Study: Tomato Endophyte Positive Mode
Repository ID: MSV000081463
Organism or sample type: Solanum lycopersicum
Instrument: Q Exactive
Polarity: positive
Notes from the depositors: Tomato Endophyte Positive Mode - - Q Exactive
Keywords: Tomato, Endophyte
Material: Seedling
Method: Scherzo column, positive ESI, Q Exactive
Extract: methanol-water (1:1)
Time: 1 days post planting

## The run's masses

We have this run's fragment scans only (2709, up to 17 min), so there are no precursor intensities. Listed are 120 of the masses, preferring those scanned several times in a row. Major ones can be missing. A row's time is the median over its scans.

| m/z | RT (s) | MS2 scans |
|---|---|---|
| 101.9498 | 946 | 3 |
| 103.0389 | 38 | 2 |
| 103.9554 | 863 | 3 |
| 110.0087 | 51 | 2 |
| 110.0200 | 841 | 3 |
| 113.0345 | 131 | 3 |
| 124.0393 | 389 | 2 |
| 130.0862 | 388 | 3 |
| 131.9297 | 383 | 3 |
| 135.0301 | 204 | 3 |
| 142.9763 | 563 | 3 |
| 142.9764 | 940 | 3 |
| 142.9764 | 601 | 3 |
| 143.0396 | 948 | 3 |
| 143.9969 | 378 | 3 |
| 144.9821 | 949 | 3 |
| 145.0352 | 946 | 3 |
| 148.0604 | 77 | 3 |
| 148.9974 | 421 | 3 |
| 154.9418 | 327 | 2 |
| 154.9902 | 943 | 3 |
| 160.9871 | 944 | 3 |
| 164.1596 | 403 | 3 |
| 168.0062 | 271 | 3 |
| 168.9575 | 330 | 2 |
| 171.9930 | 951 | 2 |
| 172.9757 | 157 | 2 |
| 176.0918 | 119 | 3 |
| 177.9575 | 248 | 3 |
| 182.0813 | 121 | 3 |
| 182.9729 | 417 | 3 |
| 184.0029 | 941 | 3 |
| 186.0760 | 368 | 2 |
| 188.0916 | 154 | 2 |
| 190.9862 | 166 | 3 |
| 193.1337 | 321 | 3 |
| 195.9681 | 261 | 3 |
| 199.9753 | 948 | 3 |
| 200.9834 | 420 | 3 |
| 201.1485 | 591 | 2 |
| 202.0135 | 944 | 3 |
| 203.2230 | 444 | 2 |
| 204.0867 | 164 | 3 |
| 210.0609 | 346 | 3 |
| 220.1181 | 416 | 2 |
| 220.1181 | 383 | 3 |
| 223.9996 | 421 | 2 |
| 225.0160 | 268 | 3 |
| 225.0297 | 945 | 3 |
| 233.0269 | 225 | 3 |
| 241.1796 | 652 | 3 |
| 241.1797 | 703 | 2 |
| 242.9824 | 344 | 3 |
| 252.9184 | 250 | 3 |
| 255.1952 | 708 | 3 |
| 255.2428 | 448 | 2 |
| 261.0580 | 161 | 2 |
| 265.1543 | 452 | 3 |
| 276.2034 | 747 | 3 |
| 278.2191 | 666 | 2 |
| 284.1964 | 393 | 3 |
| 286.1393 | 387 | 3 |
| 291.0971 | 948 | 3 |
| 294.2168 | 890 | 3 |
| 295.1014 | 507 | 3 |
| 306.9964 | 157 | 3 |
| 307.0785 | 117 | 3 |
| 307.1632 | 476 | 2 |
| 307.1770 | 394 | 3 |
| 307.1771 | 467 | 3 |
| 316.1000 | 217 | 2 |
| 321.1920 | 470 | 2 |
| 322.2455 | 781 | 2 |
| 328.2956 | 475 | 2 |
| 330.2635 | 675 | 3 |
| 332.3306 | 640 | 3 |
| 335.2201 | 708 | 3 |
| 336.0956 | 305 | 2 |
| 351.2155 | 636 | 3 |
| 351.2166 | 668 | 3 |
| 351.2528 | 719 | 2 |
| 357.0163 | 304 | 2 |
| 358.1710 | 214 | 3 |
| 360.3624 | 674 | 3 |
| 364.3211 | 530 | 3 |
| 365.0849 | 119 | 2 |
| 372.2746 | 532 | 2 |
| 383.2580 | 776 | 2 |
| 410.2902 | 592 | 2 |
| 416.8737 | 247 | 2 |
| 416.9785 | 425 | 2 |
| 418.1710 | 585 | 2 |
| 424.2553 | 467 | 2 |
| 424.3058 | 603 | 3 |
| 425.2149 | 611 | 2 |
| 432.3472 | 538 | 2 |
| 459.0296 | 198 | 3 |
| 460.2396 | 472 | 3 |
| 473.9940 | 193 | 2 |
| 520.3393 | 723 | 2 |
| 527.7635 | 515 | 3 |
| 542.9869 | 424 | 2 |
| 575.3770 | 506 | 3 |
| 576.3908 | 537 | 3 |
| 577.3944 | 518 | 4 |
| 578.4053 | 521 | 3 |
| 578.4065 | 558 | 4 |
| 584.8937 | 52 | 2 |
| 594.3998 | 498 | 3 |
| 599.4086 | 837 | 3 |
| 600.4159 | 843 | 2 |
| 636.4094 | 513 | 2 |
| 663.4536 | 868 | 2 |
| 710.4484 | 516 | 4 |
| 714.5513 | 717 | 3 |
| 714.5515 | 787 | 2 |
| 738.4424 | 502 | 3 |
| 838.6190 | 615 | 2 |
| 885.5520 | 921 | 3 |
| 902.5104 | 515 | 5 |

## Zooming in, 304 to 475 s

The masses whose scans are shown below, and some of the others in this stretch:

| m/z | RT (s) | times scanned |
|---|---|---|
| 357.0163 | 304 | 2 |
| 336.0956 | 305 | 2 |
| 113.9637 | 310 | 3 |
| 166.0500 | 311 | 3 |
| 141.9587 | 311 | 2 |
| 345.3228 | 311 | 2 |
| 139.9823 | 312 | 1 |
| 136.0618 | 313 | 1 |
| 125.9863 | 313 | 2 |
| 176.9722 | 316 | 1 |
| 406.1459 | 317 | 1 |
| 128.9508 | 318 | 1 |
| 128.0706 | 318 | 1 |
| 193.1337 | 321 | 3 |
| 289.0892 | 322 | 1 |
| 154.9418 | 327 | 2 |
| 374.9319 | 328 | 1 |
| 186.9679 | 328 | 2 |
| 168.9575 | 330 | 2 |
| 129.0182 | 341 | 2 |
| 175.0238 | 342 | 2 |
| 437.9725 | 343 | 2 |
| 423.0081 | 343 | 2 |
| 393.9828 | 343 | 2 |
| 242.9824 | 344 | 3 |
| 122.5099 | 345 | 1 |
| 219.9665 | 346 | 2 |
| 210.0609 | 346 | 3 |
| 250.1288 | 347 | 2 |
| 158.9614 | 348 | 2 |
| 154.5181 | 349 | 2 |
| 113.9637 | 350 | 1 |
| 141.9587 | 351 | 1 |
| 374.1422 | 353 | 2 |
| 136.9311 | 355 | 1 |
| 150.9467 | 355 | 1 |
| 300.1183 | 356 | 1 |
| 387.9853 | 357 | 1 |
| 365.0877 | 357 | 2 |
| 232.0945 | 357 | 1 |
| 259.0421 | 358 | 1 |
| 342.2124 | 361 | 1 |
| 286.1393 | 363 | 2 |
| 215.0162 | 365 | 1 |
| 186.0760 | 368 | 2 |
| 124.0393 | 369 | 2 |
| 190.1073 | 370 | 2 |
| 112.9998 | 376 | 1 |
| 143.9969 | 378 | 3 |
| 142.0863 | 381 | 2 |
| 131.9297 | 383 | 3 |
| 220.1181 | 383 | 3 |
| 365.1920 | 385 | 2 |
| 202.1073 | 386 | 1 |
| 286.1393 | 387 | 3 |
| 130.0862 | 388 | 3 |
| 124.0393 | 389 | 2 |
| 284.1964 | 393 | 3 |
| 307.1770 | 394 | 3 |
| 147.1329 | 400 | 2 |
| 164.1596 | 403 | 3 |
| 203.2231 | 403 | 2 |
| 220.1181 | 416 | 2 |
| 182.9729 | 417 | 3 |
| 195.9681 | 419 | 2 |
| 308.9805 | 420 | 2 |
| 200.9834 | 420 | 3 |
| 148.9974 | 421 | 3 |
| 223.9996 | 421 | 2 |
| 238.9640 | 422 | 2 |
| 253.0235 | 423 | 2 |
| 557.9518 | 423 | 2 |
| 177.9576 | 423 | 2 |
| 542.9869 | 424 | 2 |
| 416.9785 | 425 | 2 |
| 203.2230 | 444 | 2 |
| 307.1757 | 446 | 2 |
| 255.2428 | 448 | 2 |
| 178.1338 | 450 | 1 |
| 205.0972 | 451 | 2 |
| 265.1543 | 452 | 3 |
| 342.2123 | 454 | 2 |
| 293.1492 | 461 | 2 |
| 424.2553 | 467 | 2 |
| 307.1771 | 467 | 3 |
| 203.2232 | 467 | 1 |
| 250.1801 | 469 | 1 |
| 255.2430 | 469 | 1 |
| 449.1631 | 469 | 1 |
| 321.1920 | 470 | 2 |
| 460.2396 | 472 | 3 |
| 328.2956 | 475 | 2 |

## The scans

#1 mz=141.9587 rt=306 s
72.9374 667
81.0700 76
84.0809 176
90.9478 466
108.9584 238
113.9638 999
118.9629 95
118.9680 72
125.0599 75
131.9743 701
Likely inorganic or metal-containing ion. Estimated probability 0.80.

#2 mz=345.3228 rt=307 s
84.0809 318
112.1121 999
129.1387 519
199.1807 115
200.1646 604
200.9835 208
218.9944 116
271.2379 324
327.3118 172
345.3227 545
Ion C18H41N4O2+, likely [M+H]+ of C18H40N4O2; structure open. This scan alone may not settle the call. Estimated probability 0.91.
Possible structures for C18H40N4O2 [M+H]+ (probability): CCCCCC(O)CC(=O)NCCCNCCCCNCCCN (in silico) 18%; not listed 82%
Peak formulas, by exact mass: 84.0809 C5H10N+; 112.1121 C7H14N+; 129.1387 C7H17N2+; 199.1807 C11H23N2O+; 200.1646 C11H22NO2+; 271.2379 C15H31N2O2+; 327.3118 C18H39N4O+; 345.3227 precursor

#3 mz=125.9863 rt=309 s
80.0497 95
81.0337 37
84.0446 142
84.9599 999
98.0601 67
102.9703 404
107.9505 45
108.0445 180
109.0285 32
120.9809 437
Probably not a sample metabolite as such: calcium adduct ion, CaC3H4NO2+. Estimated probability 0.65.

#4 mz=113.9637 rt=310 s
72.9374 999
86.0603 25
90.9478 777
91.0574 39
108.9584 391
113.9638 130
Probably not a sample metabolite as such: iron adduct ion, FeC2H4NO+. Estimated probability 0.97.

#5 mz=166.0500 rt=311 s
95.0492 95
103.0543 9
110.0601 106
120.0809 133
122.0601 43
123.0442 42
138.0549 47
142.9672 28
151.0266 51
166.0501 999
Ion C8H8NO3+, likely [M+H]+ of C8H7NO3; structure open. Estimated probability 0.88.
Possible structures for C8H7NO3 [M+H]+ (probability): Coixol, COc1ccc2nc(O)oc2c1 46%; 5-methoxy-3H-1,3-benzoxazol-2-one, COc1ccc2oc(=O)[nH]c2c1 11%; not listed 43%
Peak formulas, by exact mass: 95.0492 C6H7O+; 110.0601 C6H8NO+; 122.0601 C7H8NO+; 123.0442 C7H7O2+; 138.0549 C7H8NO2+; 151.0266 C7H5NO3+•; 166.0501 precursor

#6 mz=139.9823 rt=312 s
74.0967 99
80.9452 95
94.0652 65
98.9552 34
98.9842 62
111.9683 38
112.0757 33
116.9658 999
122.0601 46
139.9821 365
Likely inorganic or metal-containing ion. This scan alone may not settle the call. Estimated probability 0.78.

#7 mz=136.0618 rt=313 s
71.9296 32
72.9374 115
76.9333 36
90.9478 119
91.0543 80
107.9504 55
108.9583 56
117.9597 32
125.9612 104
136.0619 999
Ion formula probably C5H6N5+.

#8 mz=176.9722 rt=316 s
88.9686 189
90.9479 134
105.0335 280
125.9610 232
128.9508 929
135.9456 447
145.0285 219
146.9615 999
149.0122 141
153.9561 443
Probably not a sample metabolite as such: iron adduct ion, FeC4H6N2ONa+. Estimated probability 0.93.

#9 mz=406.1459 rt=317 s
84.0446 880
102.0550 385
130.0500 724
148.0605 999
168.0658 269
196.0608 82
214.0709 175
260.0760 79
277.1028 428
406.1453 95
Tentatively H-gamma-Glu-gamma-Glu-Glu-OH, NC(CCC(=O)NC(CCC(=O)NC(CCC(=O)O)C(=O)O)C(=O)O)C(=O)O (C15H23N3O10, [M+H]+). Estimated probability 0.56. Likely class: Carboxylic acids and derivatives.
Possible structures for C15H23N3O10 [M+H]+ (probability): H-gamma-Glu-gamma-Glu-Glu-OH, NC(CCC(=O)NC(CCC(=O)NC(CCC(=O)O)C(=O)O)C(=O)O)C(=O)O 56%; H-Glu-Glu-Glu-OH, NC(CCC(=O)O)C(=O)NC(CCC(=O)O)C(=O)NC(CCC(=O)O)C(=O)O 6%; NC(CCC(=O)NC(CCC(=O)O)C(=O)NC(CCC(=O)O)C(=O)O)C(=O)O 5%; NC(CCC(=O)O)C(=O)NC(CCC(=O)NC(CCC(=O)O)C(=O)O)C(=O)O 3%; not listed 30%
Peak formulas, by exact mass: 84.0446 C4H6NO+; 102.0550 C4H8NO2+; 130.0500 C5H8NO3+; 148.0605 C5H10NO4+; 168.0658 C8H10NO3+; 196.0608 C9H10NO4+; 214.0709 C9H12NO5+; 260.0760 C10H14NO7+; 277.1028 C10H17N2O7+; 406.1453 precursor

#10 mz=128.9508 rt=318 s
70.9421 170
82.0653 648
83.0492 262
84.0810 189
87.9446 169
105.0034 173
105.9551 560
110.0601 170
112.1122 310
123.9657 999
No annotation.

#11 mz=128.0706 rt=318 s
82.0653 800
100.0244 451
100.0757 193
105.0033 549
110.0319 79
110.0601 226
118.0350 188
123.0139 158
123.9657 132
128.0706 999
Composition C6H10NO2+; not identified further.

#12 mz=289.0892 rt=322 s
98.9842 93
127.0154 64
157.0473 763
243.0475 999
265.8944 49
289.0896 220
Ion C10H18NaO8+, likely [M+Na]+ of C10H18O8; structure open. Estimated probability 0.78. Likely class: Organooxygen compounds.
Peak formulas, by exact mass: 157.0473 C5H10NaO4+; 243.0475 C8H12NaO7+; 289.0896 precursor

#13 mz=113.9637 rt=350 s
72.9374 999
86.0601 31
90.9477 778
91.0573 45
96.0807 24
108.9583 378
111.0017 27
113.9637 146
Probably not a sample metabolite as such: iron adduct ion, FeC2H4NO+. Estimated probability 0.97.

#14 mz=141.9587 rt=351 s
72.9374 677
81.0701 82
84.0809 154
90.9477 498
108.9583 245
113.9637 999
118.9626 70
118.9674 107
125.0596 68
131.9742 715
Likely inorganic or metal-containing ion. Estimated probability 0.80.

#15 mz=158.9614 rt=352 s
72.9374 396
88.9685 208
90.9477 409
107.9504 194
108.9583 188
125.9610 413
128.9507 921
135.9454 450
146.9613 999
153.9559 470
Likely salt cluster ion. Estimated probability 0.80.

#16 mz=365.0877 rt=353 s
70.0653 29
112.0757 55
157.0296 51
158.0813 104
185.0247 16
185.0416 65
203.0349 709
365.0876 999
Ion formula probably C12H22NaO9S+. Estimated probability 0.62.
Peak formulas, by exact mass: 157.0296 C5H10NaO2S+; 203.0349 C6H12NaO4S+; 365.0876 precursor

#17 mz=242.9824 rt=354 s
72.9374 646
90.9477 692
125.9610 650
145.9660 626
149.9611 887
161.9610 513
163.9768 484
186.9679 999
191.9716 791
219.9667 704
Likely inorganic or metal-containing ion. Estimated probability 0.80.

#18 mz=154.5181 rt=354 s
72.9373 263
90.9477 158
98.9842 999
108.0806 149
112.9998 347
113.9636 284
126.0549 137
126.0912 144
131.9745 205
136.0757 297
Unknown.

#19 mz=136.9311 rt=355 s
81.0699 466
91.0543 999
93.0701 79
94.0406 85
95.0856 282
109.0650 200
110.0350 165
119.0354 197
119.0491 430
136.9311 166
Unassigned.

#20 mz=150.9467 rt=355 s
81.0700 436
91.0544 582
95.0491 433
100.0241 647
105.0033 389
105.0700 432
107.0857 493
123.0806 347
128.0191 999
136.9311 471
Unknown.

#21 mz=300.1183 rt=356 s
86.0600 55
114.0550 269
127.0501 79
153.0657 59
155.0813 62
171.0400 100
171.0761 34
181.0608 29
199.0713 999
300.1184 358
Ion C12H18N3O6+, likely [M+H]+ of C12H17N3O6; structure open. Estimated probability 0.89. Likely class: Carboxylic acids and derivatives.
Peak formulas, by exact mass: 86.0600 C4H8NO+; 114.0550 C5H8NO2+; 127.0501 C5H7N2O2+; 153.0657 C7H9N2O2+; 155.0813 C7H11N2O2+; 171.0400 C6H7N2O4+; 199.0713 C8H11N2O4+; 300.1184 precursor

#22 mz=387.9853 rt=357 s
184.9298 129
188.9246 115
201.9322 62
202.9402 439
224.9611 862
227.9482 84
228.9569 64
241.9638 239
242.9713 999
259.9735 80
Likely inorganic or metal-containing ion. Estimated probability 0.80.

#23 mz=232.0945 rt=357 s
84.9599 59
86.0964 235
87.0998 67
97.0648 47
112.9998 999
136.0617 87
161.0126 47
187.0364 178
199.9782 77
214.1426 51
Ion formula probably C11H15NNaO3+. Another ion of the same compound would help confirm this. Estimated probability 0.77.
Peak formulas, by exact mass: 86.0964 C5H12N+; 97.0648 C6H9O+; 187.0364 C9H8NaO3+

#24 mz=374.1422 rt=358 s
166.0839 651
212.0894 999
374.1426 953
Ion formula probably C14H25NNaO9+. Estimated probability 0.77.
Peak formulas, by exact mass: 166.0839 C7H13NNaO2+; 212.0894 C8H15NNaO4+; 374.1426 precursor

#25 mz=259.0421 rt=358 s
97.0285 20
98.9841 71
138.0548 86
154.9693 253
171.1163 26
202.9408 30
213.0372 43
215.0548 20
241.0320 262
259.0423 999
Ion formula probably C8H12NaO8+. This scan alone may not settle the call.

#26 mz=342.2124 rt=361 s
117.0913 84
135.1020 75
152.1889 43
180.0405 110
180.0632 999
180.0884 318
Low-mass fragments fit 135.1020 C6H15O3+, 117.0913 C6H13O2+.

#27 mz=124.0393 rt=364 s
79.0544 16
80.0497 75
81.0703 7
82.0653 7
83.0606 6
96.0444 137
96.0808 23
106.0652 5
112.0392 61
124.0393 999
Ion C6H6NO2+, likely [M+H]+ of C6H5NO2; structure open. Estimated probability 0.78.
Peak formulas, by exact mass: 80.0497 C5H6N+; 96.0444 C5H6NO+; 124.0393 precursor

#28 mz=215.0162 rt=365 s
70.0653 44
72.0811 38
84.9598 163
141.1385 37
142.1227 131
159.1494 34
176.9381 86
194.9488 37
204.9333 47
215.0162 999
Unassigned.

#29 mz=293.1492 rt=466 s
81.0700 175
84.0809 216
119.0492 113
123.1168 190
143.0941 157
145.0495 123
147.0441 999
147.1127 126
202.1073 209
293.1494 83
Ion C15H21N2O4+, likely [M+H]+ of C15H20N2O4; structure open. Estimated probability 0.87. Likely class: Carboxylic acids and derivatives. This scan alone may not settle the call.
Peak formulas, by exact mass: 81.0700 C6H9+; 84.0809 C5H10N+; 119.0492 C8H7O+; 123.1168 C9H15+; 145.0495 C6H9O4+; 147.0441 C9H7O2+; 147.1127 C6H15N2O2+; 202.1073 C9H16NO4+; 293.1494 precursor

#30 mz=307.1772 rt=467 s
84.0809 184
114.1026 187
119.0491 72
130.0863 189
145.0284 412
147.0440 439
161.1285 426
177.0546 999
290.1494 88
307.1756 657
Tentatively Feruloyl agmatine, COc1cc(C=CC(=O)NCCCCNC(=N)N)ccc1O (C15H22N4O3, [M+H]+). Estimated probability 0.67.
Possible structures for C15H22N4O3 [M+H]+ (probability): Feruloyl agmatine, COc1cc(C=CC(=O)NCCCCNC(=N)N)ccc1O 67%; COc1cc(C=CC(=O)NC(N)=NCCCCN)ccc1O 6%; not listed 27%
Peak formulas, by exact mass: 84.0809 C5H10N+; 114.1026 C5H12N3+; 119.0491 C8H7O+; 130.0863 C6H12NO2+; 145.0284 C9H5O2+; 147.0440 C9H7O2+; 161.1285 C7H17N2O2+; 177.0546 C10H9O3+; 290.1494 C15H20N3O3+; 307.1756 precursor

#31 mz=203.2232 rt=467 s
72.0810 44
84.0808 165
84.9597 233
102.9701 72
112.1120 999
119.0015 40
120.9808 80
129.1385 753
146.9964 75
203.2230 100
Ion formula probably C10H27N4+. The call may need more than this one scan. Some main peaks are unassigned, so the spectrum may be mixed.

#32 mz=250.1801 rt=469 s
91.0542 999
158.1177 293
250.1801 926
Ion C15H24NO2+, likely [M+H]+ of C15H23NO2; structure open. Estimated probability 0.89.
Peak formulas, by exact mass: 91.0542 C7H7+; 158.1177 C8H16NO2+; 250.1801 precursor

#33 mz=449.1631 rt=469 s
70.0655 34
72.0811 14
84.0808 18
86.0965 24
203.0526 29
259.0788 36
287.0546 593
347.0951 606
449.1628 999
Ion C17H30NaO12+, likely [M+Na]+ of C17H30O12; structure open. Estimated probability 0.86.
Possible structures for C17H30O12 [M+Na]+ (probability): CCC(C)C(=O)OC1OC(COC2OC(CO)C(O)C(O)C2O)C(O)C(O)C1O 17%; CC(C)CC(=O)OC1OC(COC2OC(CO)C(O)C(O)C2O)C(O)C(O)C1O 14%; not listed 69%
Peak formulas, by exact mass: 203.0526 C6H12NaO6+; 259.0788 C9H16NaO7+; 347.0951 C12H20NaO10+; 449.1628 precursor

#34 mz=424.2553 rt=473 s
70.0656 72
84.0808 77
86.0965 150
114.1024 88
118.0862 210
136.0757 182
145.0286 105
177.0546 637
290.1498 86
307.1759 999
Ion formula probably C20H34N5O5+. Another ion of the same compound would help confirm this. Estimated probability 0.50.
Peak formulas, by exact mass: 70.0656 C4H8N+; 84.0808 C5H10N+; 86.0965 C5H12N+; 114.1024 C5H12N3+; 118.0862 C5H12NO2+; 136.0757 C8H10NO+; 145.0286 C9H5O2+; 177.0546 C10H9O3+; 290.1498 C15H20N3O3+; 307.1759 C15H23N4O3+

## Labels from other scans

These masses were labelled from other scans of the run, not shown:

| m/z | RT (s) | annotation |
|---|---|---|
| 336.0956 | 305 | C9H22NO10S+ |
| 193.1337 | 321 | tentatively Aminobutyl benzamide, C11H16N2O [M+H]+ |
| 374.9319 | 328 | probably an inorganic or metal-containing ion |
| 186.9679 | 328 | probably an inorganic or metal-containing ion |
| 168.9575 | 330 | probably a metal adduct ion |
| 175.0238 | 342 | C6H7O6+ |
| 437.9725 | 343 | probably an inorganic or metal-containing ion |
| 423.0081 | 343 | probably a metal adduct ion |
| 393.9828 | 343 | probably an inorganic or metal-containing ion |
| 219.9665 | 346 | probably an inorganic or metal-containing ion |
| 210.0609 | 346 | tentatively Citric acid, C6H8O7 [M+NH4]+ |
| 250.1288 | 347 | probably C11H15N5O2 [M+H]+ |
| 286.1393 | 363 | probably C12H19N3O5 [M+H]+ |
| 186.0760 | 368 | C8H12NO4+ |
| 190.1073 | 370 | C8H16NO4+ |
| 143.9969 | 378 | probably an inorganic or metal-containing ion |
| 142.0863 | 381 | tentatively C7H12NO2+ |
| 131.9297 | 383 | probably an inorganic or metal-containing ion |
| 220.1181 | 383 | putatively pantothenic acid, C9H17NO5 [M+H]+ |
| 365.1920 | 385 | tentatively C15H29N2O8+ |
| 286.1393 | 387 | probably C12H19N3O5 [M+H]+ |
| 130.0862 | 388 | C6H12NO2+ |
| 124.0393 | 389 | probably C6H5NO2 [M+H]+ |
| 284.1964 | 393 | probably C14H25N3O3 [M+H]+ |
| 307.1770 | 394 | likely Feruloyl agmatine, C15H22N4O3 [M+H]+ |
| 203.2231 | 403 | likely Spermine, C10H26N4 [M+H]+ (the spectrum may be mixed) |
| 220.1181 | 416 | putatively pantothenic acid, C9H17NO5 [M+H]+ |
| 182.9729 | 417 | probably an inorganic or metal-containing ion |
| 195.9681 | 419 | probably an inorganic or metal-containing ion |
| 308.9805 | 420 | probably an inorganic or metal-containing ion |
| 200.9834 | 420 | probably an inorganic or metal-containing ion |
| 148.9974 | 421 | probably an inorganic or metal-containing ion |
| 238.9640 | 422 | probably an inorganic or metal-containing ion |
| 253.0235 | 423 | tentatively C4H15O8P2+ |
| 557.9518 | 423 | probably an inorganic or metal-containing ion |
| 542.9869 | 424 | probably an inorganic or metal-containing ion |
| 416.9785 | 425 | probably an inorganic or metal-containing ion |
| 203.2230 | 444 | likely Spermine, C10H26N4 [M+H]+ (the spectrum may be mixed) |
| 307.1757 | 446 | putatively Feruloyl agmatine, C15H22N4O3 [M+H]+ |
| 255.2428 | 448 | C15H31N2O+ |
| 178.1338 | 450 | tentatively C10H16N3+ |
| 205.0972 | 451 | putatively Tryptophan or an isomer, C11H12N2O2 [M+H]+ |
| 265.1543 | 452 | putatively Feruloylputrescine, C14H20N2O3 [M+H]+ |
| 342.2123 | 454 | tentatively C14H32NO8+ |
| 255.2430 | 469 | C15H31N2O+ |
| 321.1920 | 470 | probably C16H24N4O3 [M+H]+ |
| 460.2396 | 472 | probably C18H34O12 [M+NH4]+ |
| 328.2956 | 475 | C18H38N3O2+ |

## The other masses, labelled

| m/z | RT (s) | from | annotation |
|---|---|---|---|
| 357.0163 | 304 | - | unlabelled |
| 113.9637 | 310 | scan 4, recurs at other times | probably an iron adduct ion (perhaps background, or a peak's tail) |
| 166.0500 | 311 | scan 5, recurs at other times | probably C8H7NO3 [M+H]+ (perhaps background, or a peak's tail) |
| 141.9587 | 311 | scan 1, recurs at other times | probably an inorganic or metal-containing ion (perhaps background, or a peak's tail) |
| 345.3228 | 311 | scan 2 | probably C18H40N4O2 [M+H]+ |
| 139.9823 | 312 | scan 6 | probably an inorganic or metal-containing ion |
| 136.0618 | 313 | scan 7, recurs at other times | tentatively C5H6N5+ (perhaps background, or a peak's tail) |
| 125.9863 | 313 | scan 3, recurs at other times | probably a calcium adduct ion (perhaps background, or a peak's tail) |
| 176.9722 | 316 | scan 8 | probably an iron adduct ion |
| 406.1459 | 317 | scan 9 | tentatively H-gamma-Glu-gamma-Glu-Glu-OH, C15H23N3O10 [M+H]+ |
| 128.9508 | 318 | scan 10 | unlabelled |
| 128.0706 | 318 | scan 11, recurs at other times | probably C6H10NO2+ (perhaps background, or a peak's tail) |
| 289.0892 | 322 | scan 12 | probably C10H18O8 [M+Na]+ |
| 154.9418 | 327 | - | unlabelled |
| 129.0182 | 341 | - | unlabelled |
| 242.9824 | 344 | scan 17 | probably an inorganic or metal-containing ion |
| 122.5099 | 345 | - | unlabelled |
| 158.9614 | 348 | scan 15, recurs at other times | probably a salt cluster ion (perhaps background, or a peak's tail) |
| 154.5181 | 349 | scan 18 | unlabelled |
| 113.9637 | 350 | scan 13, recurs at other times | probably an iron adduct ion (perhaps background, or a peak's tail) |
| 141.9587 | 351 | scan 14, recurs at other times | probably an inorganic or metal-containing ion (perhaps background, or a peak's tail) |
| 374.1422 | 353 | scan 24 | tentatively C14H25NNaO9+ |
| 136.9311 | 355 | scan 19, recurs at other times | unlabelled (perhaps background, or a peak's tail) |
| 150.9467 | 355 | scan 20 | unlabelled |
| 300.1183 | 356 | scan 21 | probably C12H17N3O6 [M+H]+ |
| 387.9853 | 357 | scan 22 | probably an inorganic or metal-containing ion |
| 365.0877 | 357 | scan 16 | tentatively C12H22NaO9S+ |
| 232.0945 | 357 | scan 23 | tentatively C11H15NNaO3+ |
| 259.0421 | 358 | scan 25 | tentatively C8H12NaO8+ |
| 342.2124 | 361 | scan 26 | unlabelled |
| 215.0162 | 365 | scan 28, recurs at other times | unlabelled (perhaps background, or a peak's tail) |
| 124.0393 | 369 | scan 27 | probably C6H5NO2 [M+H]+ |
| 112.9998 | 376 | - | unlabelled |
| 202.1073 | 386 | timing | probably [M+H-H2O]+ of the molecule that gives 220.1181 (putatively pantothenic acid) |
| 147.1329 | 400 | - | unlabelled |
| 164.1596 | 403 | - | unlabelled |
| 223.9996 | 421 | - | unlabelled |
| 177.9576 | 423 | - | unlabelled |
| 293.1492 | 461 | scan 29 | probably C15H20N2O4 [M+H]+ |
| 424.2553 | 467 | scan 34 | tentatively C20H34N5O5+ |
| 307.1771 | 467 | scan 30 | tentatively Feruloyl agmatine, C15H22N4O3 [M+H]+ |
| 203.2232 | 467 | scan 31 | tentatively C10H27N4+ (the spectrum may be mixed) |
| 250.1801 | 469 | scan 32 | probably C15H23NO2 [M+H]+ |
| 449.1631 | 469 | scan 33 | probably C17H30O12 [M+Na]+ |

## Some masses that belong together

- At 383 s, 2 masses probably come from one molecule, putatively pantothenic acid (C9H17NO5): 220.1181 [M+H]+ and 202.1073 [M+H-H2O]+.